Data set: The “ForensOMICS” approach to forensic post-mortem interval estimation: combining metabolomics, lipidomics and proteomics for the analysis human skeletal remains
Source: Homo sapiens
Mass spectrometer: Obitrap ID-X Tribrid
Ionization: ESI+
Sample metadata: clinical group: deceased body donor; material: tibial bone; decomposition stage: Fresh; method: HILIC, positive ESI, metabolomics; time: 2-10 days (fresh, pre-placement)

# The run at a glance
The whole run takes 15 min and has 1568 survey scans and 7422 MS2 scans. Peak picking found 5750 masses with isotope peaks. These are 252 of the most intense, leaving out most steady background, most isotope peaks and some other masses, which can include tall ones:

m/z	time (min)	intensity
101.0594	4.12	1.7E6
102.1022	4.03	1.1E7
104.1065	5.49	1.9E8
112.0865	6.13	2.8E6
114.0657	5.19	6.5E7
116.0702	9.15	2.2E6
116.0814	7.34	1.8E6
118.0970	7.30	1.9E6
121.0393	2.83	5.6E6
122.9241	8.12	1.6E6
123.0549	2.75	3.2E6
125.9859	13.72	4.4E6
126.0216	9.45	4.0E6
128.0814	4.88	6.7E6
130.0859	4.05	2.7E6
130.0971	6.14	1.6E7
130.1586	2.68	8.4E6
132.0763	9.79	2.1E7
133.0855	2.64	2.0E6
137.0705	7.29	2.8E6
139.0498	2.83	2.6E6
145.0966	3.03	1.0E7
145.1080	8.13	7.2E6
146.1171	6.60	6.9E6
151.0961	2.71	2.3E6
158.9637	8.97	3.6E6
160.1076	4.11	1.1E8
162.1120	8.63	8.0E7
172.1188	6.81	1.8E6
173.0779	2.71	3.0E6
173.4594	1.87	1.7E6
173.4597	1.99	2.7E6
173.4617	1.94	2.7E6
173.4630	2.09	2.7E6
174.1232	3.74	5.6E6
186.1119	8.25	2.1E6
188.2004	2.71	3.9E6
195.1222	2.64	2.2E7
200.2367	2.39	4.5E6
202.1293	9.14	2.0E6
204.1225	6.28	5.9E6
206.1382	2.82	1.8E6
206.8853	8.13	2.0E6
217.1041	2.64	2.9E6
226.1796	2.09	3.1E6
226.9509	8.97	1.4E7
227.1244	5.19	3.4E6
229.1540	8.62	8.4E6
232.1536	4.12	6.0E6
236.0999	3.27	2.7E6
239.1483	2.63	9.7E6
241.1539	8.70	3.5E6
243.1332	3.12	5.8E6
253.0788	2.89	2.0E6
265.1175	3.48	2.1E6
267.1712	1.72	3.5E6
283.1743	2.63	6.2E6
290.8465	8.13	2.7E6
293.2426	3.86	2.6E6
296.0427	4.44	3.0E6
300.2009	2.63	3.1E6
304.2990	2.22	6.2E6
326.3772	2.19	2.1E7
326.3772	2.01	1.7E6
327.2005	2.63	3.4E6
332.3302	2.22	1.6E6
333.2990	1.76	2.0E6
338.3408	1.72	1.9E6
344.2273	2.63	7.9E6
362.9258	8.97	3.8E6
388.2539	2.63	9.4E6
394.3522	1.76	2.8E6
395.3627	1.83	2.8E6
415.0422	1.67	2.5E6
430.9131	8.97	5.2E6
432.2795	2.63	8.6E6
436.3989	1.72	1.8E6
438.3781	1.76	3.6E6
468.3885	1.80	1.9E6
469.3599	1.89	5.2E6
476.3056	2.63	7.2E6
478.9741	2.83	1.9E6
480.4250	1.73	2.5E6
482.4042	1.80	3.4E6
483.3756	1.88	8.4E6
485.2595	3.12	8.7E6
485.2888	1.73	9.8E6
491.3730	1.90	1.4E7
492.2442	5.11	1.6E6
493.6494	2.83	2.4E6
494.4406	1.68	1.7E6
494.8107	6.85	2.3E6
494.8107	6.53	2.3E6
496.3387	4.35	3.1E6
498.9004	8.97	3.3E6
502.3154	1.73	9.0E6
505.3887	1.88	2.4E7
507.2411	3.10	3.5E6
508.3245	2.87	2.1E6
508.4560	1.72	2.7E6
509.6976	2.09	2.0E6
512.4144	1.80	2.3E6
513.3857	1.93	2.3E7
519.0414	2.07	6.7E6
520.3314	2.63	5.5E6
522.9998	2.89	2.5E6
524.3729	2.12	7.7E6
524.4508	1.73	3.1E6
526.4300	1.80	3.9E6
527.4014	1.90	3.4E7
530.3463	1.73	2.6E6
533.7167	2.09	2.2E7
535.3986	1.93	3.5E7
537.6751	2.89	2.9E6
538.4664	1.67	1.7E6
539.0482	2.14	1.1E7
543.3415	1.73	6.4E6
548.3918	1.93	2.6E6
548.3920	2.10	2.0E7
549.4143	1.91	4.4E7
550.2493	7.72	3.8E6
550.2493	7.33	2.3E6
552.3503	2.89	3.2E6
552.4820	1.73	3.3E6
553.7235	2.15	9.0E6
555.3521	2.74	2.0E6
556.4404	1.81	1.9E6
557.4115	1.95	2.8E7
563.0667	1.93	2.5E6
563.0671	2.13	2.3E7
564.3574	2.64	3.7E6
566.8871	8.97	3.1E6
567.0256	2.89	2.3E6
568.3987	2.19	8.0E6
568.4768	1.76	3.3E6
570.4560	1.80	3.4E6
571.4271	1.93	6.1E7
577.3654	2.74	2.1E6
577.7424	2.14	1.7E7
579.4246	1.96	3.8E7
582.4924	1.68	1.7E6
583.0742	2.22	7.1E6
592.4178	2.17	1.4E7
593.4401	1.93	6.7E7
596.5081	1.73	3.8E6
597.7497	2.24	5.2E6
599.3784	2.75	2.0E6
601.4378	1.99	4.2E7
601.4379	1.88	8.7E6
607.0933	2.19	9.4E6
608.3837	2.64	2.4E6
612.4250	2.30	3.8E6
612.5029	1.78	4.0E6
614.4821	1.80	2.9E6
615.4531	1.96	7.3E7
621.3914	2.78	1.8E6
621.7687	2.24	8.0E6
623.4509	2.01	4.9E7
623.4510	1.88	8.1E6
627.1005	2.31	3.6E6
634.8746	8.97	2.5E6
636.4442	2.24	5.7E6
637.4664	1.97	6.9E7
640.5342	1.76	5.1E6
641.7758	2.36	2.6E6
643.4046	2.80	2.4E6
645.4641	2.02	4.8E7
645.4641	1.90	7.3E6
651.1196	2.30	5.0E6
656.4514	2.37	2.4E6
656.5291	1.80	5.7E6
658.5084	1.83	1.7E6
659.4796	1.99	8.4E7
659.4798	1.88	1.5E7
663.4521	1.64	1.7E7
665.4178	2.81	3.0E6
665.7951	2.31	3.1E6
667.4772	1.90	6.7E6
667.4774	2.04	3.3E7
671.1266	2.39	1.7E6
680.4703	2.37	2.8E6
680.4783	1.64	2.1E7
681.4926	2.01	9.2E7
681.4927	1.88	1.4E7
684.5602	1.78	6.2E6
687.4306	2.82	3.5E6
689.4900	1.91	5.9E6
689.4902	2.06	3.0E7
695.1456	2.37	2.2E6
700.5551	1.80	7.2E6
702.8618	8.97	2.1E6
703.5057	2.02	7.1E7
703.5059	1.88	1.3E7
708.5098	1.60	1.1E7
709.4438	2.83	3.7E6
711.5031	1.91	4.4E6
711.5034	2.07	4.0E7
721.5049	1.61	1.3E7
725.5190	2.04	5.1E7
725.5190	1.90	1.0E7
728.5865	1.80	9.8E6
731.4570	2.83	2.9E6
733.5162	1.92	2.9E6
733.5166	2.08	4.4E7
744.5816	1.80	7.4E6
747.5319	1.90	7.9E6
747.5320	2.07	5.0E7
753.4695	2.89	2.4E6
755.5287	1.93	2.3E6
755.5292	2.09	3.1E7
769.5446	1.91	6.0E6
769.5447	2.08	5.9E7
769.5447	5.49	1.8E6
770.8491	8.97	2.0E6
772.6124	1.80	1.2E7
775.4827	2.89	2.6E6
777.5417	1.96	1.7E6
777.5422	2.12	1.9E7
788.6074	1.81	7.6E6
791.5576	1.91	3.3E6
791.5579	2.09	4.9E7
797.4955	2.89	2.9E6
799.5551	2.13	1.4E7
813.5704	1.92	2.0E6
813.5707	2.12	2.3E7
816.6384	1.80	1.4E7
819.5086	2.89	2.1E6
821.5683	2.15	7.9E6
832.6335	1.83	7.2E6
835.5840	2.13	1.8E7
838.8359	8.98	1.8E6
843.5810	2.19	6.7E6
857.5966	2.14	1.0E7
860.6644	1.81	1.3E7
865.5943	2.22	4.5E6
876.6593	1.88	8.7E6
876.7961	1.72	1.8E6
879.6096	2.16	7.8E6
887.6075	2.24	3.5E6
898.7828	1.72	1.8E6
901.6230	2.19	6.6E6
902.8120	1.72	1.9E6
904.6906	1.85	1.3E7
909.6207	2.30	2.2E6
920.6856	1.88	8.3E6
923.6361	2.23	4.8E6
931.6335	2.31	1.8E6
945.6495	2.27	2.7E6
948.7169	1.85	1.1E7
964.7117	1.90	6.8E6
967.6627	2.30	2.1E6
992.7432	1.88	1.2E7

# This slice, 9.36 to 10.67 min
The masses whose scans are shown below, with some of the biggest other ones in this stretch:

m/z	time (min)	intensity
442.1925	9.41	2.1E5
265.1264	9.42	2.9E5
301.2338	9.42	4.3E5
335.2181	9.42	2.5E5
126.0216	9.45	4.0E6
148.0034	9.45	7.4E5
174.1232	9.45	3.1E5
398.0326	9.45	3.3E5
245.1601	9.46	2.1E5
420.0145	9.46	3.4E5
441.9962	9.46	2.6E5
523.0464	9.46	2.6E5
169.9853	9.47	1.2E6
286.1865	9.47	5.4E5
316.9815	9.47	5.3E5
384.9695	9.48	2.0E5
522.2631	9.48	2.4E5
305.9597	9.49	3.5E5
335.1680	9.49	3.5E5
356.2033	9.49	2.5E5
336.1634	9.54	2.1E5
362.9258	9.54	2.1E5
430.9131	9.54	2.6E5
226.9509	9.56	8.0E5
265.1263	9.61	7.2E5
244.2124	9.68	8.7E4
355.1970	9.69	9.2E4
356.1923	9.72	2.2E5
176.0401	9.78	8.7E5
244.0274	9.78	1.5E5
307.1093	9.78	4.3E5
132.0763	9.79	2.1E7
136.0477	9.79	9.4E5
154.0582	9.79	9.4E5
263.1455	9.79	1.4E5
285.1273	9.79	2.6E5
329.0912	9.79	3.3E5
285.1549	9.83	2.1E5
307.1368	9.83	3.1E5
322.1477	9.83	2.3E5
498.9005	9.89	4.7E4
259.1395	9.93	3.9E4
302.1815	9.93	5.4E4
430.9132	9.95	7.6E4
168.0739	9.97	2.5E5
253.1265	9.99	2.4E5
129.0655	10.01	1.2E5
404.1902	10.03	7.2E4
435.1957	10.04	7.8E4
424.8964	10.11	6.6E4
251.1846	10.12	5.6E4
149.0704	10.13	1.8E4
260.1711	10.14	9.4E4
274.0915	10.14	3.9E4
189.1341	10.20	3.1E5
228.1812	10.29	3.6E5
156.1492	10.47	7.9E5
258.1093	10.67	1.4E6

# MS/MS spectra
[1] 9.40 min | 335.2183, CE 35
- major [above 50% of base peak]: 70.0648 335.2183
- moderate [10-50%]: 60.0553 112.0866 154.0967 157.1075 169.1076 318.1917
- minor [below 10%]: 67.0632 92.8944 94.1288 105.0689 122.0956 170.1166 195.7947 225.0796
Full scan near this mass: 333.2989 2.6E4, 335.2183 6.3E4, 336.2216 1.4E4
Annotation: Ion C16H27N6O2+, likely [M+H]+ of C16H26N6O2; structure open.
Peak assignments:
  m/z 335.2183 C16H27N6O2+ (precursor)
  m/z 318.1917 C16H24N5O2+ (loss of NH3)
  m/z 170.1166 C9H16NO2+
  m/z 169.1076 C7H13N4O+
  m/z 157.1075 C6H13N4O+
  m/z 154.0967 C7H12N3O+
  m/z 122.0956 C8H12N+
  m/z 112.0866 C5H10N3+
  m/z 105.0689 C8H9+
  m/z 70.0648 C4H8N+
Chance of each structure for C16H26N6O2 [M+H]+:
  22% NC(N)=NCCCC(N)C(=O)NCC(=O)NCCc1ccccc1 (in silico)
  78% other

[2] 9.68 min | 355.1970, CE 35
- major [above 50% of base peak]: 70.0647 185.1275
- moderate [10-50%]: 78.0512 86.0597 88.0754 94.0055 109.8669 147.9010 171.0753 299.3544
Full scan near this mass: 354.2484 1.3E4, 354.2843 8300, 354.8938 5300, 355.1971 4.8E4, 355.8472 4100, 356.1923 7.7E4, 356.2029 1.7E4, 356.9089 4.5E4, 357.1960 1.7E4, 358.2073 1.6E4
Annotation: Ion C16H27N4O5+, likely [M+H]+ of C16H26N4O5; structure open. Likely class: Carboxylic acids and derivatives.
Peak assignments:
  m/z 185.1275 C9H17N2O2+
  m/z 171.0753 C7H11N2O3+
  m/z 88.0754 C4H10NO+
  m/z 86.0597 C4H8NO+
  m/z 70.0647 C4H8N+
Chance of each structure for C16H26N4O5 [M+H]+:
  13% O=C(NCC(=O)N1CCCC1C(=O)N1CCOCC1)C1CC(O)CN1 (in silico)
  87% other

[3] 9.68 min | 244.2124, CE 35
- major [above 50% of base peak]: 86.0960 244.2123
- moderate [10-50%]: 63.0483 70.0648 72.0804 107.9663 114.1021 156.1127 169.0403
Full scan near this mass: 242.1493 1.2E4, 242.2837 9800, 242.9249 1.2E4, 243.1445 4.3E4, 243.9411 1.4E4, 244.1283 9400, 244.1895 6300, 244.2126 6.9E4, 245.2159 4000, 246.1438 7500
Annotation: Ion C11H26N5O+, likely [M+H]+ of C11H25N5O; structure open. Likely class: Carboxylic acids and derivatives.
Peak assignments:
  m/z 244.2123 C11H26N5O+ (precursor)
  m/z 156.1127 C7H14N3O+ (loss of C4H12N2)
  m/z 114.1021 C5H12N3+
  m/z 86.0960 C5H12N+
  m/z 72.0804 C4H10N+
  m/z 70.0648 C4H8N+
Chance of each structure for C11H25N5O [M+H]+:
  7% CC(C)CC(N)C(=O)NCCCCNC(=N)N (in silico)
  6% CCC(C)C(N)C(=O)NCCCCNC(=N)N (in silico)
  87% other

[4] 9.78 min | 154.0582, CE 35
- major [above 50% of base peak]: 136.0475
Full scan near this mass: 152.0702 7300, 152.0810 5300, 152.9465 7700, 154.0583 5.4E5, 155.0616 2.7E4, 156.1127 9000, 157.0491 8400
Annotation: Ion formula C4H9N3NaO2+; adduct and structure open.
Peak assignments:
  m/z 136.0475 C4H7N3NaO+ (loss of H2O)
Chance of each structure for C4H9N3O2 [M+Na]+:
  30% Creatine, CN(CC(=O)O)C(=N)N
  70% other

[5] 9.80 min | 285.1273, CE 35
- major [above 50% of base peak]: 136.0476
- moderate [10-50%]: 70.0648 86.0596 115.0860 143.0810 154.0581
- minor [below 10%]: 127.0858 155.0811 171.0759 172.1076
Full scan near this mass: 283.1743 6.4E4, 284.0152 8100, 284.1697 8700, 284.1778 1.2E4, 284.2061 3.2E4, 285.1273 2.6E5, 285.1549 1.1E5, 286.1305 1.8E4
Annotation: Comes out with scan 4, and the two masses fit one molecule, C4H9N3O2, as [M+Na]+ there and [2M+Na]+ here. Tentatively Creatine, CN(CC(=O)O)C(=N)N (C4H9N3O2, [2M+Na]+). Another ion of the same compound would help confirm this.
Peak assignments:
  m/z 172.1076 C7H14N3O2+
  m/z 154.0581 C4H9N3NaO2+
  m/z 143.0810 C6H11N2O2+
  m/z 136.0476 C4H7N3NaO+
  m/z 127.0858 C6H11N2O+
  m/z 115.0860 C5H11N2O+
  m/z 86.0596 C4H8NO+
  m/z 70.0648 C4H8N+

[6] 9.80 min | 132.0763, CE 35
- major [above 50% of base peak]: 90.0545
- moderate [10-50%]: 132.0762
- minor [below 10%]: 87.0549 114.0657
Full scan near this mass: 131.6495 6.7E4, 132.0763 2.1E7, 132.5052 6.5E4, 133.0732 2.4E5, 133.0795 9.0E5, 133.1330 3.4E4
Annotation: Elutes with scan 5, and together they fit one molecule, C4H9N3O2, as [2M+Na]+ there and [M+H]+ here. C4H9N3O2, seen as [M+H]+. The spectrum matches Creatine, CN(CC(=O)O)C(=N)N (MSI level 2).
Peak assignments:
  m/z 132.0762 C4H10N3O2+ (precursor)
  m/z 114.0657 C4H8N3O+ (loss of H2O)
  m/z 90.0545 C3H8NO2+ (loss of CH2N2)
  m/z 87.0549 C3H7N2O+ (loss of CH3NO)

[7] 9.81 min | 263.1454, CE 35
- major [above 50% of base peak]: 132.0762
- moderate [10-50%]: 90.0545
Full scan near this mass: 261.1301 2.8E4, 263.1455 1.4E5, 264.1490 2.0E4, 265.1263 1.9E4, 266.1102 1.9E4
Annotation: Elutes with scan 6, and together they fit one molecule, C4H9N3O2, as [M+H]+ there and [2M+H]+ here. That would make the ion C8H19N6O4+.
Peak assignments:
  m/z 132.0762 C4H10N3O2+
  m/z 90.0545 C3H8NO2+

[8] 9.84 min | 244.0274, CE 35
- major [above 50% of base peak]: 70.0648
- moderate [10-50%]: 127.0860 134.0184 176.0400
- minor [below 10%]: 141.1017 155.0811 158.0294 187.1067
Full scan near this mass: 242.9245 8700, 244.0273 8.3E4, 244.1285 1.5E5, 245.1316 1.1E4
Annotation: Not annotated. The spectrum may be mixed.

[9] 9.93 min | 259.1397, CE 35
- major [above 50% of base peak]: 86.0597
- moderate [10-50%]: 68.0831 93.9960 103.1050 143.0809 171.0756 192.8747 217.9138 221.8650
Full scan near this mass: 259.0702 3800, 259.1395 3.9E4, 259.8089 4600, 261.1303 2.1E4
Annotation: Ion C10H19N4O4+, likely [M+H]+ of C10H18N4O4; structure open. A better scan would help confirm this.
Peak assignments:
  m/z 171.0756 C7H11N2O3+ (loss of C3H8N2O)
  m/z 143.0809 C6H11N2O2+
  m/z 86.0597 C4H8NO+
Chance of each structure for C10H18N4O4 [M+H]+:
  12% NC(=O)CNC(=O)C(CO)NC(=O)C1CCCN1 (in silico)
  3% NC(=O)CNC(=O)C1CCCN1C(=O)C(N)CO (in silico)
  85% other

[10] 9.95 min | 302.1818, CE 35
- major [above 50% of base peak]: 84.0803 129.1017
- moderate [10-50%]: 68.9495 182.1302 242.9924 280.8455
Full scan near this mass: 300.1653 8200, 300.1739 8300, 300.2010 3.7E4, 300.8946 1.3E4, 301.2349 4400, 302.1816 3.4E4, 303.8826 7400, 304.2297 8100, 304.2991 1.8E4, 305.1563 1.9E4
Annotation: Ion formula probably C12H24N5O4+. Another ion of the same compound would help confirm this.
Peak assignments:
  m/z 129.1017 C6H13N2O+
  m/z 84.0803 C5H10N+

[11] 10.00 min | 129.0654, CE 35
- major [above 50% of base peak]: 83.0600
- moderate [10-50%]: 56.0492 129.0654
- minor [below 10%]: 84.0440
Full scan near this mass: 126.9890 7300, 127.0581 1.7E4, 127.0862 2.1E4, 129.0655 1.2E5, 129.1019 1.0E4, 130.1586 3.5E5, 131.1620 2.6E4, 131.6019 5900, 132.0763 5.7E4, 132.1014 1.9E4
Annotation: Ion formula C5H9N2O2+; adduct and structure open. Likely class: Carboxylic acids and derivatives.
Peak assignments:
  m/z 84.0440 C4H6NO+ (loss of CH3NO)
  m/z 83.0600 C4H7N2+ (loss of CH2O2)
  m/z 56.0492 C3H6N+ (loss of C2H3NO2)

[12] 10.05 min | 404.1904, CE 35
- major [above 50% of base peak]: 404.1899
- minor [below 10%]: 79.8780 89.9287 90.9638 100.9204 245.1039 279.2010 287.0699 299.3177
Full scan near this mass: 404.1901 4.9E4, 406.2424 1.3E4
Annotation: Ion formula probably C17H27N5NaO5+. Another ion of the same compound would help confirm this.

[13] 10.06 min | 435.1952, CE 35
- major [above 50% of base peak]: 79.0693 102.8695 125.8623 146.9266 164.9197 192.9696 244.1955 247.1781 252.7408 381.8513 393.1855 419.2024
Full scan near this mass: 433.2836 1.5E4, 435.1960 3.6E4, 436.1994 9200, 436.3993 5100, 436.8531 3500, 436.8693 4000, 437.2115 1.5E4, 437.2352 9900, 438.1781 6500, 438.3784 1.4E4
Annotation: Ion formula probably C17H28N6NaO6+. Another ion of the same compound would help confirm this. Much of the strong signal is not assigned to this ion.

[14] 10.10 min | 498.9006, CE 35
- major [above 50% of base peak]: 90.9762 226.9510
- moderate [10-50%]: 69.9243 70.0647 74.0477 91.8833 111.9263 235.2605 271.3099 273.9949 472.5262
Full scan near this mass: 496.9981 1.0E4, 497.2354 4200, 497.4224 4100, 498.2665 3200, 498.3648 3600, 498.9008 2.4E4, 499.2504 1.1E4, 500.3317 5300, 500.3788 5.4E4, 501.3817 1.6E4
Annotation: Reads as salt cluster ion.

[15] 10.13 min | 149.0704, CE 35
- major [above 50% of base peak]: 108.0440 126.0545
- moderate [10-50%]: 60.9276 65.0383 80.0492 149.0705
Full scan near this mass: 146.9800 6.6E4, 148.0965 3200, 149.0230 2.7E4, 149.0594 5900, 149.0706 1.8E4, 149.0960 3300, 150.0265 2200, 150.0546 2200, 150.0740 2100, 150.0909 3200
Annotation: Ion formula C8H9N2O+; adduct and structure open.
Peak assignments:
  m/z 149.0705 C8H9N2O+ (precursor)
  m/z 108.0440 C6H6NO+ (loss of C2H3N)
  m/z 80.0492 C5H6N+ (loss of C3H3NO)
  m/z 65.0383 C5H5+ (loss of C3H4N2O)

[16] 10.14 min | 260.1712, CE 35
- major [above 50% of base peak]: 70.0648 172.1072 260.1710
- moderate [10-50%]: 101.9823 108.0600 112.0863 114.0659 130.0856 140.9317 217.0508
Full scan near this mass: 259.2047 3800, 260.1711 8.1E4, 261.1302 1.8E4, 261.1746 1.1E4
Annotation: Ion C10H22N5O3+, likely [M+H]+ of C10H21N5O3; structure open. Likely class: Carboxylic acids and derivatives.
Peak assignments:
  m/z 260.1710 C10H22N5O3+ (precursor)
  m/z 172.1072 C7H14N3O2+ (loss of C3H8N2O)
  m/z 130.0856 C6H12NO2+
  m/z 114.0659 C4H8N3O+
  m/z 112.0863 C5H10N3+
  m/z 70.0648 C4H8N+

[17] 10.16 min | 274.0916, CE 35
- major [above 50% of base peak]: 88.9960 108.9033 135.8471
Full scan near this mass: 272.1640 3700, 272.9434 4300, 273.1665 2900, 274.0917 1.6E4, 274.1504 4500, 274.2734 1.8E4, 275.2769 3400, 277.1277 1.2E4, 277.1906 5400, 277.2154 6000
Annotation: Ion formula C11H16NO7+; adduct and structure open. A better scan would help confirm this. The spectrum may be mixed.

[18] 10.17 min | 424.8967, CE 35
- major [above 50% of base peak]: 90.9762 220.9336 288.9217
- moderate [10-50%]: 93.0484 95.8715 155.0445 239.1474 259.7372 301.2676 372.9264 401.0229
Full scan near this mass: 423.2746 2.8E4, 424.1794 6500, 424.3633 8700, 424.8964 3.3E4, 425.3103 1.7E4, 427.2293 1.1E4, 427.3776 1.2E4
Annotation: Reads as inorganic or metal-containing ion.

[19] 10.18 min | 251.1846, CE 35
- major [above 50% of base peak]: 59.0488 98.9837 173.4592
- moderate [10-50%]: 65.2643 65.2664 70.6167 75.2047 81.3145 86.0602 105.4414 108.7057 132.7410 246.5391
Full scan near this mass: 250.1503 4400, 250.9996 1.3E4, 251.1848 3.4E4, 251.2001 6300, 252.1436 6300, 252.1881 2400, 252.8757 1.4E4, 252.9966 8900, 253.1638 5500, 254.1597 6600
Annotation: Ion formula probably C12H27O5+. Much of the strong signal is not assigned to this ion.

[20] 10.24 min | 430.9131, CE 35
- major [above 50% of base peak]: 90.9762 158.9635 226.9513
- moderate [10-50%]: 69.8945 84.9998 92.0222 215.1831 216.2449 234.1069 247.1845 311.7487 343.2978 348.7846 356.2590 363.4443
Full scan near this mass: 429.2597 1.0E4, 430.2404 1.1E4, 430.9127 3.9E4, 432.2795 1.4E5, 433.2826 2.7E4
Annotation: Reads as salt cluster ion. A better scan would help confirm this.

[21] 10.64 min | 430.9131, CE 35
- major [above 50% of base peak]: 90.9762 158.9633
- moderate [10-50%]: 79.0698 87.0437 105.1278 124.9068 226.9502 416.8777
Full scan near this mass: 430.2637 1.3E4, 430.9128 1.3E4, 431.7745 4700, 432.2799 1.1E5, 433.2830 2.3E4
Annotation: Reads as salt cluster ion.

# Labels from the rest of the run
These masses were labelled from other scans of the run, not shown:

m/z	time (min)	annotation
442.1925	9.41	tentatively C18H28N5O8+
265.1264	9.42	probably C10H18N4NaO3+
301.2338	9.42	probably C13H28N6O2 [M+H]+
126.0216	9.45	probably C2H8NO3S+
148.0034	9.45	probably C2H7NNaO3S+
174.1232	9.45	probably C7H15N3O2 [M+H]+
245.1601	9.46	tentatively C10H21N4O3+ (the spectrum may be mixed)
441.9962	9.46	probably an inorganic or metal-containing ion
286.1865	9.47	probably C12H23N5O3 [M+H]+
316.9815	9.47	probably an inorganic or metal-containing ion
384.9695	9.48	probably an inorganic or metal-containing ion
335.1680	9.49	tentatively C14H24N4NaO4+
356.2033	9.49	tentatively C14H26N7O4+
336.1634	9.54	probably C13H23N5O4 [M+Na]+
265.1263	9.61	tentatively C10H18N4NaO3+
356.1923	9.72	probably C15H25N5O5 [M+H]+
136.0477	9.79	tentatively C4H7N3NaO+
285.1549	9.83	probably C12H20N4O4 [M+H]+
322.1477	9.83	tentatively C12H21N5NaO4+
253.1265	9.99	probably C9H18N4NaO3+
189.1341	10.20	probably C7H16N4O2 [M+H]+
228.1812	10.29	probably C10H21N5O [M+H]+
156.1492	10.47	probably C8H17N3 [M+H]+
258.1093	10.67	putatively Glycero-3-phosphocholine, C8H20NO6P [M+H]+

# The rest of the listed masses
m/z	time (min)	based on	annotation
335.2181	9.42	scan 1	probably C16H26N6O2 [M+H]+
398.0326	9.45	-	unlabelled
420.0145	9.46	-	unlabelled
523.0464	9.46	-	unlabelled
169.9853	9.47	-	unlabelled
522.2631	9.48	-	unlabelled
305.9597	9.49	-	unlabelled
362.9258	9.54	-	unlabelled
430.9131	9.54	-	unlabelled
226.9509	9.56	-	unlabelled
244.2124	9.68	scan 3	probably C11H25N5O [M+H]+
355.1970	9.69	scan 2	probably C16H26N4O5 [M+H]+
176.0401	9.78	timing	probably [M+2Na-H]+ of the molecule that gives 132.0763 (putatively Creatine)
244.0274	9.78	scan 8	unlabelled
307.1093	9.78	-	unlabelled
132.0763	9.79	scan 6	putatively Creatine, C4H9N3O2 [M+H]+
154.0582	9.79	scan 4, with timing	probably [M+Na]+ of the molecule that gives 132.0763 (putatively Creatine)
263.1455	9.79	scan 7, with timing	probably [2M+H]+ of the molecule that gives 132.0763 (putatively Creatine)
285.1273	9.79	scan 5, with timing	probably [2M+Na]+ of the molecule that gives 132.0763 (putatively Creatine)
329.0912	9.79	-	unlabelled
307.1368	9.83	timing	probably [M+Na]+ of the molecule that gives 285.1549 (C12H20N4O4)
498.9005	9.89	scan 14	probably a salt cluster ion
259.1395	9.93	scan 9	probably C10H18N4O4 [M+H]+
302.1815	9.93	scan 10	tentatively C12H24N5O4+
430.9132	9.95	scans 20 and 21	probably a salt cluster ion
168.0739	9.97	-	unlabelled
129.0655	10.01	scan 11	C5H9N2O2+
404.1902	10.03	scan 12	tentatively C17H27N5NaO5+
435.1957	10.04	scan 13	tentatively C17H28N6NaO6+ (the spectrum may be mixed)
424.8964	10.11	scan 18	probably an inorganic or metal-containing ion
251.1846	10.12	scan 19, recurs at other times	tentatively C12H27O5+ (the spectrum may be mixed) (perhaps background, or a peak's tail)
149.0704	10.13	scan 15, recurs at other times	C8H9N2O+ (perhaps background, or a peak's tail)
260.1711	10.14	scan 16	probably C10H21N5O3 [M+H]+
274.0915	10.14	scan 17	probably C11H16NO7+ (the spectrum may be mixed)

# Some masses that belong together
- At 9.79 min, 5 masses probably come from one molecule, putatively Creatine (C4H9N3O2): 132.0763 [M+H]+, 154.0582 [M+Na]+, 176.0401 [M+2Na-H]+, 263.1455 [2M+H]+ and 285.1273 [2M+Na]+.
- At 9.83 min, 2 masses probably come from one molecule, C12H20N4O4: 285.1549 [M+H]+ and 307.1368 [M+Na]+.